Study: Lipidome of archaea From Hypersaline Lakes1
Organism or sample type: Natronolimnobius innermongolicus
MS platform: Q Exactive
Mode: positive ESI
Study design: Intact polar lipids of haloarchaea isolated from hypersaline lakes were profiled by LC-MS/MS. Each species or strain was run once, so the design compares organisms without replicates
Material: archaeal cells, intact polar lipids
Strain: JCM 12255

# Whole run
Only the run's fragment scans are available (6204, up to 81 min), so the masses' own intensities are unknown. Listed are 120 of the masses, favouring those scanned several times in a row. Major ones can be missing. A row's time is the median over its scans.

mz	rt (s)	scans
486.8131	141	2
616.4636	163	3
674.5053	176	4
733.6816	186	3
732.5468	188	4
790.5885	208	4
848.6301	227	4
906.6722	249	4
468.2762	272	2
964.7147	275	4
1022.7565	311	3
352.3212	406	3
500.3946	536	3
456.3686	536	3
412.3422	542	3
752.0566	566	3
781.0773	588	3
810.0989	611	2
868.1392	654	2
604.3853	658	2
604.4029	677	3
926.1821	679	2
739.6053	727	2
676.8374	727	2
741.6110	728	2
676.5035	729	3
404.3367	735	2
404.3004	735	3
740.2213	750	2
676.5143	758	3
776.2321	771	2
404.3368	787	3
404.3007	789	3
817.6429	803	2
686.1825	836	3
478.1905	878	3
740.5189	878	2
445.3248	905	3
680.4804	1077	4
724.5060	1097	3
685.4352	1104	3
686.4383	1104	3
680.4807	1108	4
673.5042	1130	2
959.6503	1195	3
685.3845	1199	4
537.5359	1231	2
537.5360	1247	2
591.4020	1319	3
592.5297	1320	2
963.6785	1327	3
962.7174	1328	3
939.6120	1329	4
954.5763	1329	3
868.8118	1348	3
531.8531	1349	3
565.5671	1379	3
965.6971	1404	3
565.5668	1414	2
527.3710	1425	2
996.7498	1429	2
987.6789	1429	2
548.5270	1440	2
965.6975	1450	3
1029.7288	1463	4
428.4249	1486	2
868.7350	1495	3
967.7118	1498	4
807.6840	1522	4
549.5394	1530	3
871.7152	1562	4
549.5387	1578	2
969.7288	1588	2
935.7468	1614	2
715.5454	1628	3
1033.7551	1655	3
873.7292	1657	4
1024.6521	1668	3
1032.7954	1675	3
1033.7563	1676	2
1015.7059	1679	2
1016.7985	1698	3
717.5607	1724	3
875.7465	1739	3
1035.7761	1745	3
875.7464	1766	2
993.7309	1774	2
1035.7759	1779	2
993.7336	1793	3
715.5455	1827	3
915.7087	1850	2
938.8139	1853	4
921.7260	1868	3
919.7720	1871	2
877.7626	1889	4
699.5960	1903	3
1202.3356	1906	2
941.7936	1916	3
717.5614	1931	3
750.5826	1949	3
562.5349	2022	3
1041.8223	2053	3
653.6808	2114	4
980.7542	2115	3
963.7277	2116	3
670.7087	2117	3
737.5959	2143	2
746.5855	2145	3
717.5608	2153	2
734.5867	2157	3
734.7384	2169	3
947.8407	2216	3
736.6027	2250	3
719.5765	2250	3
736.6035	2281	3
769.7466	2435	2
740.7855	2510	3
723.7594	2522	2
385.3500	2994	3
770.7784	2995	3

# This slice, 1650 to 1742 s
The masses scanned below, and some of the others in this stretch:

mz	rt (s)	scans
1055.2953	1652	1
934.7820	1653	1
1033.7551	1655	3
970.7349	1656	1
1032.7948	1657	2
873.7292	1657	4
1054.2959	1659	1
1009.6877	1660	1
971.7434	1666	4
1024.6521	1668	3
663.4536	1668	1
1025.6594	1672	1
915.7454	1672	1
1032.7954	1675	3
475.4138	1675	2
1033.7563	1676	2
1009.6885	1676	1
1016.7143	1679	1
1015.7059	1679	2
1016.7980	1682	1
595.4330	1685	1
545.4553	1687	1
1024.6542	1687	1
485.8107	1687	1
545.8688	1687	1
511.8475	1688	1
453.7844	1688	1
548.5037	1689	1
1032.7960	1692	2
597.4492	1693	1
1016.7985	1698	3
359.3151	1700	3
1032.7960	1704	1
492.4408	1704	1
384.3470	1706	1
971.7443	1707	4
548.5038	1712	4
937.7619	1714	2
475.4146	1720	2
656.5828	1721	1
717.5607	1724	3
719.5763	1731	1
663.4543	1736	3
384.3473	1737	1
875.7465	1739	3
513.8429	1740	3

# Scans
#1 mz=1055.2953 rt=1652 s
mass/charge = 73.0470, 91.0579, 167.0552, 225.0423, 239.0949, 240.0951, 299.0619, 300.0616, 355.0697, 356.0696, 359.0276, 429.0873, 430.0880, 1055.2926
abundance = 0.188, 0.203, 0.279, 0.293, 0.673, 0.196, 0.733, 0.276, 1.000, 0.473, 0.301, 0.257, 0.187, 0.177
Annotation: Likely siloxane background ion. (p = 0.95)

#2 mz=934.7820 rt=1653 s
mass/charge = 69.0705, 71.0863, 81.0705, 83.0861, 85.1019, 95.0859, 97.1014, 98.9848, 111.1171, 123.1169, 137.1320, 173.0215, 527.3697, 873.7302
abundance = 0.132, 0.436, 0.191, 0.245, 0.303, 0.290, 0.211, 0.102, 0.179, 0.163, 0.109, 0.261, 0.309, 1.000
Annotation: By mass alone: 123.1169 C9H15+, 111.1171 C8H15+, 97.1014 C7H13+, 95.0859 C7H11+, 85.1019 C6H13+, 83.0861 C6H11+, 81.0705 C6H9+, 71.0863 C5H11+, 69.0705 C5H9+.

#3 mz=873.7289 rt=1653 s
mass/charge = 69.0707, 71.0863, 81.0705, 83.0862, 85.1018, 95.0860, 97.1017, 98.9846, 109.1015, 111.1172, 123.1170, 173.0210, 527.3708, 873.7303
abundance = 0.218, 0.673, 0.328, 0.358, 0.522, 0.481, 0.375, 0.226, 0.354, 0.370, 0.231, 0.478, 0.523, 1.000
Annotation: By mass alone: 123.1170 C9H15+, 111.1172 C8H15+, 109.1015 C8H13+, 97.1017 C7H13+, 95.0860 C7H11+, 85.1018 C6H13+, 83.0862 C6H11+, 81.0705 C6H9+, 71.0863 C5H11+, 69.0707 C5H9+.

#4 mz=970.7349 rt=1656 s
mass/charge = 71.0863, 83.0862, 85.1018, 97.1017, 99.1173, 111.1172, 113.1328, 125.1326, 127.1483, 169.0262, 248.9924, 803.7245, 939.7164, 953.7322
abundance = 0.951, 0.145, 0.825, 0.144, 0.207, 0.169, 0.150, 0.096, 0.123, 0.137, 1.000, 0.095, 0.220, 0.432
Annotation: By mass alone: 127.1483 C9H19+, 125.1326 C9H17+, 113.1328 C8H17+, 111.1172 C8H15+, 99.1173 C7H15+, 97.1017 C7H13+, 85.1018 C6H13+, 83.0862 C6H11+, 71.0863 C5H11+.

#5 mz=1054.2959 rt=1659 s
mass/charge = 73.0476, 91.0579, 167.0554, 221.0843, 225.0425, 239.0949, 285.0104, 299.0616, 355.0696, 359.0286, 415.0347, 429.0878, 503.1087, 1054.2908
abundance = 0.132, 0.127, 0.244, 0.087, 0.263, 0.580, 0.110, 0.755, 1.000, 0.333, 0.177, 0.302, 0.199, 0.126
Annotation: Likely siloxane background ion. (p = 0.95)

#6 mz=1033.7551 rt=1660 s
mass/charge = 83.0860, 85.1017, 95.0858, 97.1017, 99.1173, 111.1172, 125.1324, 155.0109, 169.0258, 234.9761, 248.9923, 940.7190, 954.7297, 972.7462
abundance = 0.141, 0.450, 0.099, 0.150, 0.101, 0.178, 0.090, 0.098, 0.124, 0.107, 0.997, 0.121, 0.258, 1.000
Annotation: By mass alone: 169.0258 C6H5N2O4+, 111.1172 C8H15+, 99.1173 C7H15+, 97.1017 C7H13+, 95.0858 C7H11+, 85.1017 C6H13+, 83.0860 C6H11+.

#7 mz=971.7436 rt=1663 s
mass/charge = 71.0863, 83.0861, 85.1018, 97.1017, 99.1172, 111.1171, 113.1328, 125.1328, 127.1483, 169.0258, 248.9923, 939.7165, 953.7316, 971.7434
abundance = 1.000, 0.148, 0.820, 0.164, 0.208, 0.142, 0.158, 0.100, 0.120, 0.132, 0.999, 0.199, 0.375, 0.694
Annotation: By mass alone: 127.1483 C9H19+, 125.1328 C9H17+, 113.1328 C8H17+, 111.1171 C8H15+, 99.1172 C7H15+, 97.1017 C7H13+, 85.1018 C6H13+, 83.0861 C6H11+, 71.0863 C5H11+.

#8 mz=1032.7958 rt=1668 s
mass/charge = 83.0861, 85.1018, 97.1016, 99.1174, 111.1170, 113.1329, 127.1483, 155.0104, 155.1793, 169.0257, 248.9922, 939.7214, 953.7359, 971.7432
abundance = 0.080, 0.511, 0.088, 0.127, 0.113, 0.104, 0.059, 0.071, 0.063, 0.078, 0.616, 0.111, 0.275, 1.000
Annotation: By mass alone: 169.0257 C6H5N2O4+, 127.1483 C9H19+, 113.1329 C8H17+, 111.1170 C8H15+, 99.1174 C7H15+, 97.1016 C7H13+, 85.1018 C6H13+, 83.0861 C6H11+.

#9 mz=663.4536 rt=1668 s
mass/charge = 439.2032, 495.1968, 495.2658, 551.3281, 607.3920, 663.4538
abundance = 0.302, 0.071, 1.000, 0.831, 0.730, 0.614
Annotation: Precursor loses C4H8 to 607.3920. Ranked ion formulas (unconfirmed): C44H59N2O3+, score 0.10.

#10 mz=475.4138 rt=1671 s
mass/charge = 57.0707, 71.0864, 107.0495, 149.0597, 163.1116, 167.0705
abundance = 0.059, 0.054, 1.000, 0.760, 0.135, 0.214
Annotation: Likely octadecyl 3-(3-tert-butyl-4-hydroxyphenyl)propanoate, CCCCCCCCCCCCCCCCCCOC(=O)CCc1ccc(O)c(C(C)(C)C)c1 or a close isomer (C31H54O3, [M+H]+). (p = 0.71). Class: Fatty Acyls.
Peak formulas, by exact mass:
  57.0707: C4H9+
  71.0864: C5H11+
  107.0495: C7H7O+
  149.0597: C9H9O2+
  163.1116: C11H15O+
  167.0705: C9H11O3+

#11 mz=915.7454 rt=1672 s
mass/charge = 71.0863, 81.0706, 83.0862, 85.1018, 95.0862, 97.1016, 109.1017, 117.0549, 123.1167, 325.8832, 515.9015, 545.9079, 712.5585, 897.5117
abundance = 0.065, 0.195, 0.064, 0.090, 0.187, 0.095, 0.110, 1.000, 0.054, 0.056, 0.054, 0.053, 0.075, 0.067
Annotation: Ion C60H99O6+, likely [M+H]+ of C60H98O6; structure open. (p = 0.77).
Peak formulas, by exact mass:
  71.0863: C5H11+
  81.0706: C6H9+
  83.0862: C6H11+
  85.1018: C6H13+
  95.0862: C7H11+
  97.1016: C7H13+
  109.1017: C8H13+
  117.0549: C5H9O3+
  123.1167: C9H15+

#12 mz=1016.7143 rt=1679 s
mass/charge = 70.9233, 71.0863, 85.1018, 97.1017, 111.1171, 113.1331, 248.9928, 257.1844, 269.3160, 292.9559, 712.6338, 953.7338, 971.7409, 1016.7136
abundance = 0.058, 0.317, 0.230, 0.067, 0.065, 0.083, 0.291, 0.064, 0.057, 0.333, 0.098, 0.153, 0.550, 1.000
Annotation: By mass alone: 113.1331 C8H17+, 111.1171 C8H15+, 97.1017 C7H13+, 85.1018 C6H13+, 71.0863 C5H11+.

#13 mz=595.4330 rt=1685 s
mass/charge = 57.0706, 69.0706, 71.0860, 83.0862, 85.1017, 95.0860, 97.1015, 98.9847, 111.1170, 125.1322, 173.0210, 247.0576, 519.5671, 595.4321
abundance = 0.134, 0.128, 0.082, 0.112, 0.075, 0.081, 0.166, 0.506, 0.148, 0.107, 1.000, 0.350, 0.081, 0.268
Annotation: By mass alone: 111.1170 C8H15+, 97.1015 C7H13+, 95.0860 C7H11+, 85.1017 C6H13+, 83.0862 C6H11+, 71.0860 C5H11+, 69.0706 C5H9+, 57.0706 C4H9+.

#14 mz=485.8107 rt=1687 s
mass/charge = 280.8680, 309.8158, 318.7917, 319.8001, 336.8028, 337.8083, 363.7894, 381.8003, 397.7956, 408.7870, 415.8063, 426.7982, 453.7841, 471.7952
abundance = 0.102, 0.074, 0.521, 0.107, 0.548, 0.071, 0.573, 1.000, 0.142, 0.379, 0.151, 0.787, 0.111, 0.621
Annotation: Likely inorganic or metal-containing ion. (p = 0.80)

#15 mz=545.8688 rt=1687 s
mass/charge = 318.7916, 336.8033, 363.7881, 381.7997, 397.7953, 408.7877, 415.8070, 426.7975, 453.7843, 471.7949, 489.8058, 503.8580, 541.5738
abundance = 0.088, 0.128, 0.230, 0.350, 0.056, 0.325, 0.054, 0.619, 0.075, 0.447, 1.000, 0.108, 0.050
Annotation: Likely inorganic or metal-containing ion. (p = 0.80)

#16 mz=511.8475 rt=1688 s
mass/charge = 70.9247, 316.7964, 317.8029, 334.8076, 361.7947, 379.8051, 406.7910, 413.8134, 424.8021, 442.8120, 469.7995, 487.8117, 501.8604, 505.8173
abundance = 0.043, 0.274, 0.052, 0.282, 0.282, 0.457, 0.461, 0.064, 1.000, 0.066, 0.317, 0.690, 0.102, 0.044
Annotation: Likely inorganic or metal-containing ion. (p = 0.80)

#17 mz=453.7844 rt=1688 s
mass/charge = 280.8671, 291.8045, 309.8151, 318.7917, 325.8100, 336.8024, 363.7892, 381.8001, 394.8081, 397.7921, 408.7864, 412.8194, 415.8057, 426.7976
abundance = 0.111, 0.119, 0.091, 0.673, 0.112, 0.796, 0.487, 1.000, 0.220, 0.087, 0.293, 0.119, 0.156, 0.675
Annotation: Likely inorganic or metal-containing ion. (p = 0.80)

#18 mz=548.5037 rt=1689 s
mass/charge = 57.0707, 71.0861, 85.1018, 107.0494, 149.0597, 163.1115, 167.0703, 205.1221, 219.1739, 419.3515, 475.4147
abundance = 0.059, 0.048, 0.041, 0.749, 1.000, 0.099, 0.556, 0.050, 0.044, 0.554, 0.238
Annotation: Likely Irganox 1076, CCCCCCCCCCCCCCCCCCOC(=O)CCc1cc(C(C)(C)C)c(O)c(C(C)(C)C)c1 or a close isomer (C35H62O3, [M+NH4]+). (p = 0.73).
Peak formulas, by exact mass:
  57.0707: C4H9+
  71.0861: C5H11+
  85.1018: C6H13+
  107.0494: C7H7O+
  149.0597: C9H9O2+
  167.0703: C9H11O3+

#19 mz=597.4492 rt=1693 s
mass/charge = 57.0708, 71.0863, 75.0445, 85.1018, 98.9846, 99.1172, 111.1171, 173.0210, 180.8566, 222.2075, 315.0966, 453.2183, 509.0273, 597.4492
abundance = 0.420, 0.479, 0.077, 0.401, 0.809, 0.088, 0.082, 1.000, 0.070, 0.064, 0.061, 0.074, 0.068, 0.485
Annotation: Ion C31H66O8P+, likely [M+H]+ of C31H65O8P; structure open. (p = 0.96).
Peak formulas, by exact mass:
  57.0708: C4H9+
  71.0863: C5H11+
  75.0445: C3H7O2+
  85.1018: C6H13+
  98.9846: H4O4P+
  99.1172: C7H15+
  111.1171: C8H15+
  173.0210: C3H10O6P+
  597.4492: C31H66O8P+ (precursor)

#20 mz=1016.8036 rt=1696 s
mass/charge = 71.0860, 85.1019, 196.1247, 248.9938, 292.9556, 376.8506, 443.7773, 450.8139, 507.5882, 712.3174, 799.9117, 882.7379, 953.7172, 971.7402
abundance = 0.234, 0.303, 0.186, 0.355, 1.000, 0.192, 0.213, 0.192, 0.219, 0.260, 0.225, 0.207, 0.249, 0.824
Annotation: By mass alone: 85.1019 C6H13+, 71.0860 C5H11+.

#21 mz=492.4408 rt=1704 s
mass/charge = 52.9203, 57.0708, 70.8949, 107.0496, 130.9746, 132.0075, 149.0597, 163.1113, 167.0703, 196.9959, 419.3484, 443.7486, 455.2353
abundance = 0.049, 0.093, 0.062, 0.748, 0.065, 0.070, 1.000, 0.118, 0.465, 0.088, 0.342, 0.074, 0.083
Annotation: Tentatively octadecyl 3-(3-tert-butyl-4-hydroxyphenyl)propanoate, CCCCCCCCCCCCCCCCCCOC(=O)CCc1ccc(O)c(C(C)(C)C)c1 or a related isomer (C31H54O3, [M+NH4]+). (p = 0.52).
Candidates for C31H54O3 [M+NH4]+, with the chance of each:
  octadecyl 3-(3-tert-butyl-4-hydroxyphenyl)propanoate, CCCCCCCCCCCCCCCCCCOC(=O)CCc1ccc(O)c(C(C)(C)C)c1, p=0.40
  tetradecyl 3-(3,5-ditert-butyl-4-hydroxyphenyl)propanoate, CCCCCCCCCCCCCCOC(=O)CCc1cc(C(C)(C)C)c(O)c(C(C)(C)C)c1, p=0.04
  not listed, p=0.56
Peak formulas, by exact mass:
  57.0708: C4H9+
  107.0496: C7H7O+
  149.0597: C9H9O2+
  167.0703: C9H11O3+

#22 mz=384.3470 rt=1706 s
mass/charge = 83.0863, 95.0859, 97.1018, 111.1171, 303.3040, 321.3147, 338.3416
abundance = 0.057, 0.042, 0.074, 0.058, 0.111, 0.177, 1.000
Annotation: The ion is C23H46NO3+.

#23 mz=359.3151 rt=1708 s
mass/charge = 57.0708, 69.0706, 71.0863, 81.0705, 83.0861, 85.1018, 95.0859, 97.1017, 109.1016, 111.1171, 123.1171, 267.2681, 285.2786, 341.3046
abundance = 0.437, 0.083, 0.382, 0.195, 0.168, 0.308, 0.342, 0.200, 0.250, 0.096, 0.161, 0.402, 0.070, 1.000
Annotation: Probably MG 18:0, C21H42O4, as [M+H]+. (p = 0.75).
Peak formulas, by exact mass:
  57.0708: C4H9+
  69.0706: C5H9+
  71.0863: C5H11+
  81.0705: C6H9+
  83.0861: C6H11+
  85.1018: C6H13+
  95.0859: C7H11+
  97.1017: C7H13+
  109.1016: C8H13+
  111.1171: C8H15+
  123.1171: C9H15+

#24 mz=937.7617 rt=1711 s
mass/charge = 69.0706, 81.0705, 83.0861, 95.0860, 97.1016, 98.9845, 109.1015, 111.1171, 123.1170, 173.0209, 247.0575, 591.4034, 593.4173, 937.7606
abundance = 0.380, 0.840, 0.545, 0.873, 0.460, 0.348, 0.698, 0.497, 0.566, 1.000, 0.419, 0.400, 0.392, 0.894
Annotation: By mass alone: 123.1170 C9H15+, 111.1171 C8H15+, 109.1015 C8H13+, 97.1016 C7H13+, 95.0860 C7H11+, 83.0861 C6H11+, 81.0705 C6H9+, 69.0706 C5H9+.

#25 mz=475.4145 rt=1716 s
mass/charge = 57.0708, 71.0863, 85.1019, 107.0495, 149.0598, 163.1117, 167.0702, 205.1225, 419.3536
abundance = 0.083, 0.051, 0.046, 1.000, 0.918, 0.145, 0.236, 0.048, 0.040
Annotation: Likely octadecyl 3-(3-tert-butyl-4-hydroxyphenyl)propanoate, CCCCCCCCCCCCCCCCCCOC(=O)CCc1ccc(O)c(C(C)(C)C)c1 or a close isomer (C31H54O3, [M+H]+). (p = 0.71).
Peak formulas, by exact mass:
  57.0708: C4H9+
  71.0863: C5H11+
  85.1019: C6H13+
  107.0495: C7H7O+
  149.0598: C9H9O2+
  163.1117: C11H15O+
  167.0702: C9H11O3+
  205.1225: C13H17O2+
  419.3536: C27H47O3+ loss of C4H8

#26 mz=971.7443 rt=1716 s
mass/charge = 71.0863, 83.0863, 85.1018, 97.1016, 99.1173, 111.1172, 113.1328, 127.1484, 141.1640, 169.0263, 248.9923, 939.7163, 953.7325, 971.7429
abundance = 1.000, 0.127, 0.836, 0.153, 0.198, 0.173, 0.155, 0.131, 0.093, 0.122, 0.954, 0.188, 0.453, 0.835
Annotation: By mass alone: 141.1640 C10H21+, 127.1484 C9H19+, 113.1328 C8H17+, 111.1172 C8H15+, 99.1173 C7H15+, 97.1016 C7H13+, 85.1018 C6H13+, 83.0863 C6H11+, 71.0863 C5H11+.

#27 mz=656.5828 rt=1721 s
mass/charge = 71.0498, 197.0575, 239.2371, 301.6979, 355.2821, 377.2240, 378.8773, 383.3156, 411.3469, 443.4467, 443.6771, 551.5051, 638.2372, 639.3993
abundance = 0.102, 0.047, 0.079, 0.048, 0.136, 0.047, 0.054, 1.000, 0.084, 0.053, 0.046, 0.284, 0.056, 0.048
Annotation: The ion is C39H78NO6+.

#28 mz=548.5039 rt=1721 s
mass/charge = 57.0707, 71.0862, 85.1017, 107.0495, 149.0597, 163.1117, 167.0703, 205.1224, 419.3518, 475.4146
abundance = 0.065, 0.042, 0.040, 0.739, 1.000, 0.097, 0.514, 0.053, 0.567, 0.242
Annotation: Likely Irganox 1076, CCCCCCCCCCCCCCCCCCOC(=O)CCc1cc(C(C)(C)C)c(O)c(C(C)(C)C)c1 or a close isomer (C35H62O3, [M+NH4]+). (p = 0.73).
Peak formulas, by exact mass:
  57.0707: C4H9+
  71.0862: C5H11+
  85.1017: C6H13+
  107.0495: C7H7O+
  149.0597: C9H9O2+
  163.1117: C11H15O+
  167.0703: C9H11O3+
  205.1224: C13H17O2+

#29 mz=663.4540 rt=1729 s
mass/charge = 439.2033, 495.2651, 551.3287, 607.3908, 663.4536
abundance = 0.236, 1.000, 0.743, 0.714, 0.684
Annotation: Ranked ion formulas (unconfirmed): C44H59N2O3+, score 0.08.

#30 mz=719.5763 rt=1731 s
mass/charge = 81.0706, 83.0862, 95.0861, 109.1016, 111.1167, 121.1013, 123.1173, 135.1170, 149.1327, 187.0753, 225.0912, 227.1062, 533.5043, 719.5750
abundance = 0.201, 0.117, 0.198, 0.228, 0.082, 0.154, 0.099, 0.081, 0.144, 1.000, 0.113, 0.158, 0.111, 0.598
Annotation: By mass alone: 149.1327 C11H17+, 135.1170 C10H15+, 123.1173 C9H15+, 121.1013 C9H13+, 109.1016 C8H13+, 95.0861 C7H11+, 83.0862 C6H11+, 81.0706 C6H9+.

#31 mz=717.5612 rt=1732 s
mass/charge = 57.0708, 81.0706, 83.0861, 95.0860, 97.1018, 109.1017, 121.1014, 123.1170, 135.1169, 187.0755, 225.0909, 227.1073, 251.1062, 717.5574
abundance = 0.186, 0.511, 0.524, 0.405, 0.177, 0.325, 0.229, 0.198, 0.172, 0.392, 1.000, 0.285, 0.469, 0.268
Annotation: Ion C51H73O2+, likely [M+H]+ of C51H72O2; structure open. (p = 0.80).
Candidates for C51H72O2 [M+H]+, with the chance of each:
  MK-8, CC(C)=CCCC(C)=CCCC(C)=CCCC(C)=CCCC(C)=CCCC(C)=CCCC(C)=CCCC(C)=CCC1=C(C)C(=O)c2ccccc2C1=O, p=0.10
  CCC(C)=CCCC(C)=CCCC(C)=CCCC(C)=CCCC(C)=CCCC(C)=CCCC(C)=CCCC(C)=CCC1=CC(=O)c2ccccc2C1=O, p=0.10
  not listed, p=0.80
Peak formulas, by exact mass:
  57.0708: C4H9+
  81.0706: C6H9+
  83.0861: C6H11+
  95.0860: C7H11+
  97.1018: C7H13+
  109.1017: C8H13+
  121.1014: C9H13+
  123.1170: C9H15+
  135.1169: C10H15+
  187.0755: C12H11O2+
  227.1073: C15H15O2+
  717.5574: C51H73O2+ (precursor)

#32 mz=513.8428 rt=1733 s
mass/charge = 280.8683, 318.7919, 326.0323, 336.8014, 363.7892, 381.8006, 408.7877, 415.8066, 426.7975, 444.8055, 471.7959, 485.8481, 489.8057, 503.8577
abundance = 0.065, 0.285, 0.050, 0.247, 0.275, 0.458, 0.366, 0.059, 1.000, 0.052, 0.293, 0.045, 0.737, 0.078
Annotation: Likely inorganic or metal-containing ion. (p = 0.80)

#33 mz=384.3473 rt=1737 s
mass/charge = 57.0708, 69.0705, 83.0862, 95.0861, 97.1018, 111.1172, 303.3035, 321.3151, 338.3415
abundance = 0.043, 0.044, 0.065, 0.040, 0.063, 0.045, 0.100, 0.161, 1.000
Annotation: The ion is C23H46NO3+.

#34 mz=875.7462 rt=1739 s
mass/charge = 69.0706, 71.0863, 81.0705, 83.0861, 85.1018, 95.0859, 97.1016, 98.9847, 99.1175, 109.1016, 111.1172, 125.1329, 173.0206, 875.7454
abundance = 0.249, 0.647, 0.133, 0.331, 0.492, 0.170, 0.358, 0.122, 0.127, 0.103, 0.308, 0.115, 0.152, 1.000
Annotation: By mass alone: 125.1329 C9H17+, 111.1172 C8H15+, 109.1016 C8H13+, 99.1175 C7H15+, 97.1016 C7H13+, 95.0859 C7H11+, 85.1018 C6H13+, 83.0861 C6H11+, 81.0705 C6H9+, 71.0863 C5H11+, 69.0706 C5H9+.

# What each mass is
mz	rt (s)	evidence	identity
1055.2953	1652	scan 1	probably a siloxane background ion
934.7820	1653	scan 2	unassigned
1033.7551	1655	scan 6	unassigned
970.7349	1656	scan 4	unassigned
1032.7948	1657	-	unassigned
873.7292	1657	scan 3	unassigned
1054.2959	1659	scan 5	probably a siloxane background ion
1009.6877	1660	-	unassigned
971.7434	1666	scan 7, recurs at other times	unassigned (perhaps background, or a peak's tail)
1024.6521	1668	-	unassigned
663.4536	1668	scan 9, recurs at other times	unassigned (perhaps background, or a peak's tail)
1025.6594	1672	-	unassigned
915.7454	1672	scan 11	probably C60H98O6 [M+H]+
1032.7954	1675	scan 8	unassigned
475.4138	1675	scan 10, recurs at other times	likely octadecyl 3-(3-tert-butyl-4-hydroxyphenyl)propanoate or an isomer, C31H54O3 [M+H]+, usually a lab contaminant (perhaps background, or a peak's tail)
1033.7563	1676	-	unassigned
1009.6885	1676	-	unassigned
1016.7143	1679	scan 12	unassigned
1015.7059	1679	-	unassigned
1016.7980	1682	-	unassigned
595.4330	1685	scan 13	unassigned
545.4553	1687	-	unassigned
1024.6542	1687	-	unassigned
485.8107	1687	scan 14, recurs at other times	probably an inorganic or metal-containing ion (perhaps background, or a peak's tail)
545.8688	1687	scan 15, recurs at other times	probably an inorganic or metal-containing ion (perhaps background, or a peak's tail)
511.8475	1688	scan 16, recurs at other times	probably an inorganic or metal-containing ion (perhaps background, or a peak's tail)
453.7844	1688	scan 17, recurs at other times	probably an inorganic or metal-containing ion (perhaps background, or a peak's tail)
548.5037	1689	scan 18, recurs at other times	likely Irganox 1076 or an isomer, C35H62O3 [M+NH4]+, usually a lab contaminant (perhaps background, or a peak's tail)
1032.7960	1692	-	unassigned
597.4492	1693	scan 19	probably C31H65O8P [M+H]+
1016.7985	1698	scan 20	unassigned
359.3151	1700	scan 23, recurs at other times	likely MG 18:0, C21H42O4 [M+H]+ (perhaps background, or a peak's tail)
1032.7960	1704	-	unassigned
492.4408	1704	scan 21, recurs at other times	tentatively octadecyl 3-(3-tert-butyl-4-hydroxyphenyl)propanoate or an isomer, C31H54O3 [M+NH4]+, usually a lab contaminant (perhaps background, or a peak's tail)
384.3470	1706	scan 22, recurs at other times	probably C23H46NO3+ (perhaps background, or a peak's tail)
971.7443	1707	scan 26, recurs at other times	unassigned (perhaps background, or a peak's tail)
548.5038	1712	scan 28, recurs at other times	likely Irganox 1076 or an isomer, C35H62O3 [M+NH4]+, usually a lab contaminant (perhaps background, or a peak's tail)
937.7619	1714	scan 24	unassigned
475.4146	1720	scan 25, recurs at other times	likely octadecyl 3-(3-tert-butyl-4-hydroxyphenyl)propanoate or an isomer, C31H54O3 [M+H]+, usually a lab contaminant (perhaps background, or a peak's tail)
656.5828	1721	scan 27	probably C39H78NO6+
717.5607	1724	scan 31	probably C51H72O2 [M+H]+
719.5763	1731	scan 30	unassigned
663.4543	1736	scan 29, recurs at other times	unassigned (perhaps background, or a peak's tail)
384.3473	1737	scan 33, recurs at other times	probably C23H46NO3+ (perhaps background, or a peak's tail)
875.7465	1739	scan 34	unassigned
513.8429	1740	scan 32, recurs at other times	probably an inorganic or metal-containing ion (perhaps background, or a peak's tail)